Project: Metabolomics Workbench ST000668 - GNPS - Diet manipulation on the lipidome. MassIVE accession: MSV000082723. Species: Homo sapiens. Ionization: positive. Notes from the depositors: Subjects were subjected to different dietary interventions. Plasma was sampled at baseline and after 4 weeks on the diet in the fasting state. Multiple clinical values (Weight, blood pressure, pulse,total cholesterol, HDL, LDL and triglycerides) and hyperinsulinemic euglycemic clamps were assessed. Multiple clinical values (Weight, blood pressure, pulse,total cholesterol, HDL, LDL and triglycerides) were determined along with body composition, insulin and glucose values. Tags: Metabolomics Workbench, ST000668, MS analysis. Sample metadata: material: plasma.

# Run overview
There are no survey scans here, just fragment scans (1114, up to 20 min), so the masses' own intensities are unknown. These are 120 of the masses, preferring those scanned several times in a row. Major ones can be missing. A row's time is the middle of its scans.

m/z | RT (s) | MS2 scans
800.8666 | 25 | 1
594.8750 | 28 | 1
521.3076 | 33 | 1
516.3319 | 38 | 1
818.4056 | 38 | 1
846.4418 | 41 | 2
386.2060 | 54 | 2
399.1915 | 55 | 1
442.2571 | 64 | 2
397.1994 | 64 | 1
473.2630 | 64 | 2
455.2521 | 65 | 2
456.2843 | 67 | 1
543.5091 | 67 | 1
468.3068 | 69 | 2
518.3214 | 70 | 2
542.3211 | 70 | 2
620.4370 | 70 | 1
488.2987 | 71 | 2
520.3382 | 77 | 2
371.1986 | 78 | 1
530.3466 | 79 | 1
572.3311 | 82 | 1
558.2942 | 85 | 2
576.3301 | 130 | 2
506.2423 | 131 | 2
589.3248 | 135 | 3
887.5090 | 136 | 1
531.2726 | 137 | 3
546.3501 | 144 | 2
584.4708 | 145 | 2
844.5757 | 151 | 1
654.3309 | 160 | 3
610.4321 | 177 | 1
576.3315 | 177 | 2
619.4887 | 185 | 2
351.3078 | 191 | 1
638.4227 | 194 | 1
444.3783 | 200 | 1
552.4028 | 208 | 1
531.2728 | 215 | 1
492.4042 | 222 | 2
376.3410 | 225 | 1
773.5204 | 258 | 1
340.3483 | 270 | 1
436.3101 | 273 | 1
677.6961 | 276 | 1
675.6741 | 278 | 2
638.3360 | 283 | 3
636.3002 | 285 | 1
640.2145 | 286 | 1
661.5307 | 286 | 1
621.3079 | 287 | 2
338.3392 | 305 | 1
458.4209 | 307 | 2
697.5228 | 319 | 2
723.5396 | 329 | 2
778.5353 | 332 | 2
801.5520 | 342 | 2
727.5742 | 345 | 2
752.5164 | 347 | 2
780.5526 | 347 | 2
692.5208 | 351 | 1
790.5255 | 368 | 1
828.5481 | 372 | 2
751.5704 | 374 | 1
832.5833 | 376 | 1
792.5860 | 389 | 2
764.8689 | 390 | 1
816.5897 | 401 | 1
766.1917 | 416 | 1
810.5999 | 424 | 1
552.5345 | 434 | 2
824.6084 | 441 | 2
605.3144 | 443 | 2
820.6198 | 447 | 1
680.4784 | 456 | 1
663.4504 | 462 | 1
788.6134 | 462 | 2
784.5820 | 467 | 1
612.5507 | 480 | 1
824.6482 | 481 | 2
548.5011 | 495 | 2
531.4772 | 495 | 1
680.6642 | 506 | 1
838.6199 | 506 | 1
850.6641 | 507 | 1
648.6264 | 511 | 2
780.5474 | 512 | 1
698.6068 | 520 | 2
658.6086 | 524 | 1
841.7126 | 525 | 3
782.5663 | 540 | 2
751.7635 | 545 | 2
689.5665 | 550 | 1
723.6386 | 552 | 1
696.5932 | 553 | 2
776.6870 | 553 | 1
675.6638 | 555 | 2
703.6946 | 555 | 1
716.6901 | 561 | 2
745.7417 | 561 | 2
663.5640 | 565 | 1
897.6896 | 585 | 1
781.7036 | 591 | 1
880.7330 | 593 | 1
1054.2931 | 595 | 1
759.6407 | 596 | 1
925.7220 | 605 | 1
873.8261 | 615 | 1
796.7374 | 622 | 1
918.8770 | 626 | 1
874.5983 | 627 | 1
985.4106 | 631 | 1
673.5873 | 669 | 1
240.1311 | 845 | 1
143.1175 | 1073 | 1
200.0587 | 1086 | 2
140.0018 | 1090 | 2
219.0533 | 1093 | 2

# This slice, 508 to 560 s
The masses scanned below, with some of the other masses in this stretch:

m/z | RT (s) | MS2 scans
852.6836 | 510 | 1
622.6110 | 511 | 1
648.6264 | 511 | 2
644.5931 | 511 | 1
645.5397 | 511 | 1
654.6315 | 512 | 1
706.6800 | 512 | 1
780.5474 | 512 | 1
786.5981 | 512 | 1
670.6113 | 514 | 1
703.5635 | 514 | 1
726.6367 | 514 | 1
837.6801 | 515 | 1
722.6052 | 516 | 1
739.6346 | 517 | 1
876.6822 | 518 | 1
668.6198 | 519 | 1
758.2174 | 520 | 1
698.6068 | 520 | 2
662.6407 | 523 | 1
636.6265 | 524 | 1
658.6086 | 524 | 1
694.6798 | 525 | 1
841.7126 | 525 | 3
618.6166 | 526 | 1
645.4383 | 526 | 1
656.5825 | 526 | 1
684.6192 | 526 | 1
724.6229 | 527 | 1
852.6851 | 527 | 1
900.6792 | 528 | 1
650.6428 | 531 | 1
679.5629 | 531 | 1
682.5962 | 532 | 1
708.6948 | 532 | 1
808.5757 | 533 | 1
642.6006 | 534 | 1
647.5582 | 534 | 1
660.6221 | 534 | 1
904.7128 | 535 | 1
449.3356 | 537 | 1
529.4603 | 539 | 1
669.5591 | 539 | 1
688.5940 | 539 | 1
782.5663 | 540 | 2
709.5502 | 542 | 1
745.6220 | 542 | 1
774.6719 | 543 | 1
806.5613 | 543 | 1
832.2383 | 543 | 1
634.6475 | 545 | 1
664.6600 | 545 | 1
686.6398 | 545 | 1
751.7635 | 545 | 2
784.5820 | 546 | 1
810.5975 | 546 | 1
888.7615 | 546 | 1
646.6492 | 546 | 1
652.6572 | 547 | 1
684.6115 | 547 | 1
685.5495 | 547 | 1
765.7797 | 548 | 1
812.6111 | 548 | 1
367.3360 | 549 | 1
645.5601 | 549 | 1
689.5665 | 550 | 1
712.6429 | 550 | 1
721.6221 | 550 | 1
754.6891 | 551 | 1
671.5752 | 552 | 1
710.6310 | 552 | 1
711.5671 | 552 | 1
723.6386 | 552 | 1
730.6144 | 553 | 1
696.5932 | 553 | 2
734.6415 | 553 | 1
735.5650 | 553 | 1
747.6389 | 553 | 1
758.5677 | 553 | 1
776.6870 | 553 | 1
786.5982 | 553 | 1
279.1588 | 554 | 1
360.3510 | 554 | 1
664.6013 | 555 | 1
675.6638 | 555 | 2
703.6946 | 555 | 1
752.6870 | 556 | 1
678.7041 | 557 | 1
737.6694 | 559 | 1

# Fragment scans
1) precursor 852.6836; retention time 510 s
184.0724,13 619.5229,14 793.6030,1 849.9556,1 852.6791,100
A weak lead: PC O-42:4, C50H94NO7P, [M+H]+. Confidence 0.64.
Annotated peaks:
- 852.6791 = C50H95NO7P+ precursor
- 619.5229 = C39H72O3P+
- 184.0724 = C5H15NO4P+

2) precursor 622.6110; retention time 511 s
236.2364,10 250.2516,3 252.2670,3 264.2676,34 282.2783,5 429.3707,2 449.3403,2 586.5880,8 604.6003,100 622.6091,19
Level 3: Cer 18:1;O2/22:0 | C40H79NO3 | [M+H]+.
Annotated peaks:
- 622.6091 = C40H80NO3+ precursor
- 604.6003 = C40H78NO2+
- 586.5880 = C40H76NO+
- 282.2783 = C18H36NO+
- 264.2676 = C18H34N+
- 236.2364 = C16H30N+

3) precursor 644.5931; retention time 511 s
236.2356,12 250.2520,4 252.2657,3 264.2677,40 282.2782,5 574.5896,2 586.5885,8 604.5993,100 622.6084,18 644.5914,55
Comes out with scan 2, and the two masses fit one molecule, C40H79NO3, as [M+H]+ there and [M+Na]+ here. That would make the ion C40H79NNaO3+.
Annotated peaks:
- 644.5914 = C40H79NNaO3+ precursor
- 282.2782 = C18H36NO+
- 264.2677 = C18H34N+
- 250.2520 = C17H32N+

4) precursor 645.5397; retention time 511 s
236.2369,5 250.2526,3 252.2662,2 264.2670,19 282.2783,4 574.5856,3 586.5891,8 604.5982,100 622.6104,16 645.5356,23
The ion is C39H74NaO5+. Another ion of the same compound would help confirm this.

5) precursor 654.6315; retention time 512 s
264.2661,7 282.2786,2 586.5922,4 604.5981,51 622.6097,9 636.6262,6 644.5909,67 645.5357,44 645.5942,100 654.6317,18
Reads as inorganic or metal-containing ion. Confidence 0.80.

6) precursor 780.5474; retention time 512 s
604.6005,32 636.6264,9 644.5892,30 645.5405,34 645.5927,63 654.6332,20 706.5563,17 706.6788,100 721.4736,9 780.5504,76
The ion is C42H80NNaO8P+. Another ion of the same compound would help confirm this.

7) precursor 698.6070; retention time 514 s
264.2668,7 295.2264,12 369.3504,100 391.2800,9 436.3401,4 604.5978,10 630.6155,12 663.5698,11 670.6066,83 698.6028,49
Likely formula C45H76O4 ([M+NH4]+, ion C45H80NO4+). Confidence 0.94.
Annotated peaks:
- 698.6028 = C45H80NO4+ precursor
- 663.5698 = C45H75O3+
- 436.3401 = C26H46NO4+
- 369.3504 = C27H45+
- 295.2264 = C18H31O3+
- 264.2668 = C18H34N+

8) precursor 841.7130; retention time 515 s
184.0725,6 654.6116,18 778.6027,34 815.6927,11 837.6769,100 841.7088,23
Best ion formula, uncertain: C49H98N2O6P+. Some main peaks are unassigned, so the spectrum may be mixed.

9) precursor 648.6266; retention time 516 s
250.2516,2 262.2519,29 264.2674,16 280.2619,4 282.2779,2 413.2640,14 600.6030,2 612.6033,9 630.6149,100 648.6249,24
The ion is C42H82NO3+. Confidence 1.00.
Annotated peaks:
- 648.6249 = C42H82NO3+ precursor
- 630.6149 = C42H80NO2+
- 612.6033 = C42H78NO+
- 264.2674 = C18H34N+
- 262.2519 = C18H32N+

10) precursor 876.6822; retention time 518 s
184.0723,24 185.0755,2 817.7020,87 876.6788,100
Best ion formula, uncertain: C52H95NO7P+.

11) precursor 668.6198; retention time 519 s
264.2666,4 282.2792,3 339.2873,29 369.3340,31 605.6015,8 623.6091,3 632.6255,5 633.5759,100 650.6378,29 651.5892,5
[M+NH4]+ of DG 18:1_20:0, C41H78O5 (rule-based lipid annotation).
Annotated peaks:
- 651.5892 = C41H79O5+
- 633.5759 = C41H77O4+
- 369.3340 = C23H45O3+
- 339.2873 = C21H39O3+

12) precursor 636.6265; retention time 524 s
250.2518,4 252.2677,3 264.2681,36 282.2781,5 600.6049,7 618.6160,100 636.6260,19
Lipid: Cer 18:1;O2/23:0 (C41H81NO3, [M+H]+).
Annotated peaks:
- 636.6260 = C41H82NO3+ precursor
- 618.6160 = C41H80NO2+
- 600.6049 = C41H78NO+
- 282.2781 = C18H36NO+
- 264.2681 = C18H34N+
- 250.2518 = C17H32N+

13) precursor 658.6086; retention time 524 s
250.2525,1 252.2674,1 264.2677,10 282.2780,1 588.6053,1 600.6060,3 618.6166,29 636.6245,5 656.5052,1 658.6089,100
Elutes with scan 12, and together they fit one molecule, C41H81NO3, as [M+H]+ there and [M+Na]+ here. The ion is then C41H81NNaO3+.
Annotated peaks:
- 658.6089 = C41H81NNaO3+ precursor
- 282.2780 = C18H36NO+
- 264.2677 = C18H34N+
- 250.2525 = C17H32N+

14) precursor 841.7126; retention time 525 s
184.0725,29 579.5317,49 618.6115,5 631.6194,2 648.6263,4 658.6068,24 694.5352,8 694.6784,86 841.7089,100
Best ion formula, uncertain: C49H98N2O6P+. This scan alone may not settle the call.

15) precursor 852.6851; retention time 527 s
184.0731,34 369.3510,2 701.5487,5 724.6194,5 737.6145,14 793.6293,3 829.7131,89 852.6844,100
Best ion formula, uncertain: C50H95NO7P+.

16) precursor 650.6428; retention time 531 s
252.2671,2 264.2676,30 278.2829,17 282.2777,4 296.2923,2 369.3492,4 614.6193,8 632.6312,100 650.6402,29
Fragments are those of a ceramide. Mass fits Cer 42:1;O2, C42H83NO3, as [M+H]+.
Annotated peaks:
- 650.6402 = C42H84NO3+ precursor
- 632.6312 = C42H82NO2+
- 614.6193 = C42H80NO+
- 278.2829 = C19H36N+
- 264.2676 = C18H34N+

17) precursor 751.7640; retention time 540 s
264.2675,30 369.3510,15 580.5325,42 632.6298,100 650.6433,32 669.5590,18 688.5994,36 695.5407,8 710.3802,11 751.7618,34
Unknown.

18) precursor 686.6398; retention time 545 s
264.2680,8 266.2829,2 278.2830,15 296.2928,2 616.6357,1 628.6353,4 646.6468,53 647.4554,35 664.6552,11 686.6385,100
[M+Na]+ of Cer 43:1;O2, C43H85NO3. Another ion of the same compound would help confirm this. Confidence 0.91.
Annotated peaks:
- 686.6385 = C43H85NNaO3+ precursor
- 296.2928 = C19H38NO+
- 278.2830 = C19H36N+
- 264.2680 = C18H34N+

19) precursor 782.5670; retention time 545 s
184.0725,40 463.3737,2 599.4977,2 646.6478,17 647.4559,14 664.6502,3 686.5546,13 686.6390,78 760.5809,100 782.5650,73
The ion is C44H81NO8P+. Some main peaks are unassigned, so the spectrum may be mixed.

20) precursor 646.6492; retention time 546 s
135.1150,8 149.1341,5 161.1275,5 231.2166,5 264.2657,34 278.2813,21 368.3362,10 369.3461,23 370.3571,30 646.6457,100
Best ion formula, uncertain: C43H84NO2+. Another ion of the same compound would help confirm this.

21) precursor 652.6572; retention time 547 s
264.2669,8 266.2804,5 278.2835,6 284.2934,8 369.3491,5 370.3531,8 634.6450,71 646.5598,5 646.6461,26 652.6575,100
Likely formula C42H85NO3 ([M+H]+, ion C42H86NO3+). Confidence 0.99.
Annotated peaks:
- 652.6575 = C42H86NO3+ precursor
- 634.6450 = C42H84NO2+
- 284.2934 = C18H38NO+
- 278.2835 = C19H36N+
- 264.2669 = C18H34N+

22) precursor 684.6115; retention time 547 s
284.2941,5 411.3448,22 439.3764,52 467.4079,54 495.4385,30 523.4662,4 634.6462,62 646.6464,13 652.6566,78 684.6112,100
Level 3: TG 38:0 | C41H78O6 | [M+NH4]+.
Annotated peaks:
- 684.6112 = C41H82NO6+ precursor
- 495.4385 = C31H59O4+
- 467.4079 = C29H55O4+
- 439.3764 = C27H51O4+
- 411.3448 = C25H47O4+
- 284.2941 = C18H38NO+

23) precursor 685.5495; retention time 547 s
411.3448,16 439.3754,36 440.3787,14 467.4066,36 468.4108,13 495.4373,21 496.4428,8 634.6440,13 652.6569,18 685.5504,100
Best ion formula, uncertain: C45H74NaO3+. This scan alone may not settle the call.

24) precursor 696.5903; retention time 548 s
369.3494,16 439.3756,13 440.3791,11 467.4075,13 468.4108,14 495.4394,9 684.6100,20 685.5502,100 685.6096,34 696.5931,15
Best ion formula, uncertain: C45H78NO4+. Some main peaks are unassigned, so the spectrum may be mixed.

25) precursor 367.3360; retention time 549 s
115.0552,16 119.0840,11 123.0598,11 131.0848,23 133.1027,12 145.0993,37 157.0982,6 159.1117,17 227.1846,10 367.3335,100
The ion is C27H43+. This scan alone may not settle the call.

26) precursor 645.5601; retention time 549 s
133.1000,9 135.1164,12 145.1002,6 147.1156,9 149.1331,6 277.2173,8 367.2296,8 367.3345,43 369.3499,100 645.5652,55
By mass alone: 147.1156 C11H15+, 145.1002 C11H13+, 135.1164 C10H15+, 133.1000 C10H13+.

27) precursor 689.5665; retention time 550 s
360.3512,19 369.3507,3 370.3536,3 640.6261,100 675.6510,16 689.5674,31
Appears at about the same time as scan 22, and the two masses fit one molecule, C41H78O6, as [M+NH4]+ there and [M+Na]+ here. That would make the ion C41H78NaO6+.

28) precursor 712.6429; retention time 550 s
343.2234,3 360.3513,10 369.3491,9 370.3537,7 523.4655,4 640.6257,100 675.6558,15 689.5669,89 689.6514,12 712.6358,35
The ion is C43H86NO6+.

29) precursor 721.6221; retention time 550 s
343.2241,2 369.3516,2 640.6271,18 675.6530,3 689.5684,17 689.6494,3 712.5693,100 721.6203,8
Best ion formula, uncertain: C47H81N2O3+. Another ion of the same compound would help confirm this. Some main peaks are unassigned, so the spectrum may be mixed.

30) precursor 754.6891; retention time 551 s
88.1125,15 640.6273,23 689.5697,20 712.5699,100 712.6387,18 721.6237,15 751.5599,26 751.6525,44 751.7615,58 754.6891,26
Best ion formula, uncertain: C46H92NO6+. Some main peaks are unassigned, so the spectrum may be mixed.

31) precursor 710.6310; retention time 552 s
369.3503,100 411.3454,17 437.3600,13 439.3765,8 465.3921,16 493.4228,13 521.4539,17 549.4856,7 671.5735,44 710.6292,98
Likely formula C43H80O6 ([M+NH4]+, ion C43H84NO6+). This scan alone may not settle the call. Confidence 0.83.
Annotated peaks:
- 710.6292 = C43H84NO6+ precursor
- 549.4856 = C35H65O4+
- 521.4539 = C33H61O4+
- 493.4228 = C31H57O4+
- 465.3921 = C29H53O4+
- 439.3765 = C27H51O4+
- 437.3600 = C27H49O4+
- 411.3454 = C25H47O4+
- 369.3503 = C27H45+

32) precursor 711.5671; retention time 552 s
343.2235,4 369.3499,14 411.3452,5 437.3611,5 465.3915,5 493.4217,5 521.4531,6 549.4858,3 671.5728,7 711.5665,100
Best ion formula, uncertain: C47H76NaO3+. This scan alone may not settle the call.

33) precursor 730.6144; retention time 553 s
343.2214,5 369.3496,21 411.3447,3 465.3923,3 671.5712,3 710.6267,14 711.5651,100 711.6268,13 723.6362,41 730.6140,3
Best ion formula, uncertain: C49H80NO3+. This scan alone may not settle the call. Some main peaks are unassigned, so the spectrum may be mixed.

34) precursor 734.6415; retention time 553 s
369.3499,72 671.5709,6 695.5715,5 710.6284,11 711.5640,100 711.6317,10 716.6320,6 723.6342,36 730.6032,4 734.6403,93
Best ion formula, uncertain: C49H84NO3+. This scan alone may not settle the call.

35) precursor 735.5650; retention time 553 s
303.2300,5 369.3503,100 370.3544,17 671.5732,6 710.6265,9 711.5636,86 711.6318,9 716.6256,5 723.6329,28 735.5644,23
A weak lead: CE 22:6;O, C49H76O3, [M+Na]+.

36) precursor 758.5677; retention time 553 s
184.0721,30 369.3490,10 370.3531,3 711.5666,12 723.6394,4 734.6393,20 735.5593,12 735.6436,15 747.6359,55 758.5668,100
Lipid: PC 34:2 (C42H80NO8P, [M+H]+).
Annotated peaks:
- 758.5668 = C42H81NO8P+ precursor
- 369.3490 = C27H45+
- 184.0721 = C5H15NO4P+

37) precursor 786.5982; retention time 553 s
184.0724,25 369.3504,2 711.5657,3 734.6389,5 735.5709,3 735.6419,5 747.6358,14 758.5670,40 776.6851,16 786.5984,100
Level 3: PC 36:2 | C44H84NO8P | [M+H]+.
Annotated peaks:
- 786.5984 = C44H85NO8P+ precursor
- 758.5670 = C42H81NO8P+
- 711.5657 = C42H80O6P+
- 184.0724 = C5H15NO4P+

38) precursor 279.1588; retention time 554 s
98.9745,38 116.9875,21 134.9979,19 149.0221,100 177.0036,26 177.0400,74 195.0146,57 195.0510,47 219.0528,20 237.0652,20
Likely formula C16H22O4 ([M+H]+, ion C16H23O4+). Some main peaks are unassigned, so the spectrum may be mixed.

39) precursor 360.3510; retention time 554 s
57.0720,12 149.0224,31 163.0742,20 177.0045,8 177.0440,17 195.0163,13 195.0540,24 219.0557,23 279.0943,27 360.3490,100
Unassigned.

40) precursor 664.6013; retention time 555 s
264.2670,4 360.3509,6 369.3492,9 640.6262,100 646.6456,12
The ion is C45H78NO2+. This scan alone may not settle the call. Some main peaks are unassigned, so the spectrum may be mixed.

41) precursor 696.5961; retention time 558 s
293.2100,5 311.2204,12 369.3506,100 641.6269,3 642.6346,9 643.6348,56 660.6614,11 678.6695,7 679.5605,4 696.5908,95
Likely formula C45H74O4 ([M+NH4]+, ion C45H78NO4+). Confidence 0.86.
Annotated peaks:
- 696.5908 = C45H78NO4+ precursor
- 369.3506 = C27H45+
- 311.2204 = C18H31O4+
- 293.2100 = C18H29O3+

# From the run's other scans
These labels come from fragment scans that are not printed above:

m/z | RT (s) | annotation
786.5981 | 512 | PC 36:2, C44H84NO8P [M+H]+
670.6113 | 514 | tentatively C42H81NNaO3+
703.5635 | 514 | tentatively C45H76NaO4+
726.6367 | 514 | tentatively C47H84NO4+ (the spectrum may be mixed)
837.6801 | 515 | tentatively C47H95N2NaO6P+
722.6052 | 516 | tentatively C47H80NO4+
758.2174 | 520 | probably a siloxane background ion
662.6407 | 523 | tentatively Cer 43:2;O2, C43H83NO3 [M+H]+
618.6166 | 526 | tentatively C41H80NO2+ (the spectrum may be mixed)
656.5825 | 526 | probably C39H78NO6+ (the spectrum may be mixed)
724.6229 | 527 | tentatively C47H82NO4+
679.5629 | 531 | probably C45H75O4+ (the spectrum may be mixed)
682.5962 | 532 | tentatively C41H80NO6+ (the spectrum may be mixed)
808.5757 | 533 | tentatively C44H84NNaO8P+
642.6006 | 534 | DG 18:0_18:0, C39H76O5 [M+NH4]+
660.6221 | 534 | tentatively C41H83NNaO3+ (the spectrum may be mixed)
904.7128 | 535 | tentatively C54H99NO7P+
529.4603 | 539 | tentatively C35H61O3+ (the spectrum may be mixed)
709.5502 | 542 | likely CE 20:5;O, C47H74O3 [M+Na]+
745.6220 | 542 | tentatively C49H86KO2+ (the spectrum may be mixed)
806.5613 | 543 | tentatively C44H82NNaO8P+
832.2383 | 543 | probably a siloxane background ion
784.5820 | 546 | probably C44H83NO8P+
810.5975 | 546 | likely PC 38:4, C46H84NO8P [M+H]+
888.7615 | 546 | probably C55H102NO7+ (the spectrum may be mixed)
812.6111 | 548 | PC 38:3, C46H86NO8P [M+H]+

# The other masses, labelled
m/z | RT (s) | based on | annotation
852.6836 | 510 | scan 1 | tentatively PC O-42:4, C50H94NO7P [M+H]+
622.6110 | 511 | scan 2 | Cer 18:1;O2/22:0, C40H79NO3 [M+H]+
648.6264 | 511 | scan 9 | C42H82NO3+
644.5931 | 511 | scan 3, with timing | probably [M+Na]+ of the molecule that gives 622.6110 (Cer 18:1;O2/22:0)
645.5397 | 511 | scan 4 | probably C39H74NaO5+
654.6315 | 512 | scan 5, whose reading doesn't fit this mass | unknown
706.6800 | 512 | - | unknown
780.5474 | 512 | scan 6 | probably C42H80NNaO8P+
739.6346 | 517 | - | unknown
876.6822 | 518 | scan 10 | tentatively C52H95NO7P+
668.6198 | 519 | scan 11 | DG 18:1_20:0, C41H78O5 [M+NH4]+
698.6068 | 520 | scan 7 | probably C45H76O4 [M+NH4]+
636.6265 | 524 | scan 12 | Cer 18:1;O2/23:0, C41H81NO3 [M+H]+
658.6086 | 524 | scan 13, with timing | probably [M+Na]+ of the molecule that gives 636.6265 (Cer 18:1;O2/23:0)
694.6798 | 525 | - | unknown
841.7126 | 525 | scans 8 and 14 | tentatively C49H98N2O6P+ (the spectrum may be mixed)
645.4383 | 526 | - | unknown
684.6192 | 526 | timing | probably [M+Na]+ of the molecule that gives 662.6407 (tentatively Cer 43:2;O2)
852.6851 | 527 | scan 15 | tentatively C50H95NO7P+
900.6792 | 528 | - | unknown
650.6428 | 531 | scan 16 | Cer 42:1;O2, C42H83NO3 [M+H]+
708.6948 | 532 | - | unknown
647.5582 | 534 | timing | probably [M+Na]+ of the molecule that gives 642.6006 (DG 18:0_18:0)
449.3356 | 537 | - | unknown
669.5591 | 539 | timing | probably [M+H-H2O]+ of the molecule that gives 709.5502 (likely CE 20:5;O)
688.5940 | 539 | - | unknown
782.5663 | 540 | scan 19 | probably C44H81NO8P+ (the spectrum may be mixed)
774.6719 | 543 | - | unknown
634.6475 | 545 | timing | probably [M+H-H2O]+ of the molecule that gives 652.6572 (C42H85NO3)
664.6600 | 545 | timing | probably [M+H]+ of the molecule that gives 686.6398 (likely Cer 43:1;O2)
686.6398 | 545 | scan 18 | likely Cer 43:1;O2, C43H85NO3 [M+Na]+
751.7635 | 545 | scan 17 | unknown
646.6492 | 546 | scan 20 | tentatively C43H84NO2+
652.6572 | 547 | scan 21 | probably C42H85NO3 [M+H]+
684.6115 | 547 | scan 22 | TG 38:0, C41H78O6 [M+NH4]+
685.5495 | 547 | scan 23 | tentatively C45H74NaO3+
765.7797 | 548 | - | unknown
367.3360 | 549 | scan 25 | probably C27H43+
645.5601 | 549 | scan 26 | unknown
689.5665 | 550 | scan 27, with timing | probably [M+Na]+ of the molecule that gives 684.6115 (TG 38:0)
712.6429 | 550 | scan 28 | probably C43H86NO6+
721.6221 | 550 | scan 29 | tentatively C47H81N2O3+ (the spectrum may be mixed)
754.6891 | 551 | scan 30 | tentatively C46H92NO6+ (the spectrum may be mixed)
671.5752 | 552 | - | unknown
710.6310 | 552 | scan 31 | probably C43H80O6 [M+NH4]+
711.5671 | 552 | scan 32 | tentatively C47H76NaO3+
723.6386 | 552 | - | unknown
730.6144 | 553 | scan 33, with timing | probably [M+NH4]+ of the molecule that gives 735.5650 (tentatively CE 22:6;O)
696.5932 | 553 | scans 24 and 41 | probably C45H74O4 [M+NH4]+
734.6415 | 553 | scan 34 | tentatively C49H84NO3+
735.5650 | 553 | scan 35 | tentatively CE 22:6;O, C49H76O3 [M+Na]+
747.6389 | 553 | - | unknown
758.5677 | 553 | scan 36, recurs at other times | PC 34:2, C42H80NO8P [M+H]+ (perhaps background, or a peak's tail)
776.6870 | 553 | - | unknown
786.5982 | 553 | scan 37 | PC 36:2, C44H84NO8P [M+H]+
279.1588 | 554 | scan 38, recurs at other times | probably C16H22O4 [M+H]+ (the spectrum may be mixed) (perhaps background, or a peak's tail)
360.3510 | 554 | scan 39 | unknown
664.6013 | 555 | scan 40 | probably C45H78NO2+ (the spectrum may be mixed)
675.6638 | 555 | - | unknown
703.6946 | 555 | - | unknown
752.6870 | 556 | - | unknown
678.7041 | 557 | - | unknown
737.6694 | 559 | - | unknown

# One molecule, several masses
- At 511 s, 2 masses probably come from one molecule, Cer 18:1;O2/22:0 (C40H79NO3): 622.6110 [M+H]+ and 644.5931 [M+Na]+.
- At 523 s, 2 masses probably come from one molecule, tentatively Cer 43:2;O2 (C43H83NO3): 662.6407 [M+H]+ and 684.6192 [M+Na]+.
- At 524 s, 2 masses probably come from one molecule, Cer 18:1;O2/23:0 (C41H81NO3): 636.6265 [M+H]+ and 658.6086 [M+Na]+.
- At 534 s, 2 masses probably come from one molecule, DG 18:0_18:0 (C39H76O5): 642.6006 [M+NH4]+ and 647.5582 [M+Na]+.
- At 542 s, 2 masses probably come from one molecule, likely CE 20:5;O (C47H74O3): 709.5502 [M+Na]+ and 669.5591 [M+H-H2O]+.
- At 545 s, 2 masses probably come from one molecule, likely Cer 43:1;O2 (C43H85NO3): 686.6398 [M+Na]+ and 664.6600 [M+H]+.
- At 547 s, 2 masses probably come from one molecule, C42H85NO3: 652.6572 [M+H]+ and 634.6475 [M+H-H2O]+.
- At 547 s, 2 masses probably come from one molecule, TG 38:0 (C41H78O6): 684.6115 [M+NH4]+ and 689.5665 [M+Na]+.
- At 553 s, 2 masses probably come from one molecule, tentatively CE 22:6;O (C49H76O3): 735.5650 [M+Na]+ and 730.6144 [M+NH4]+.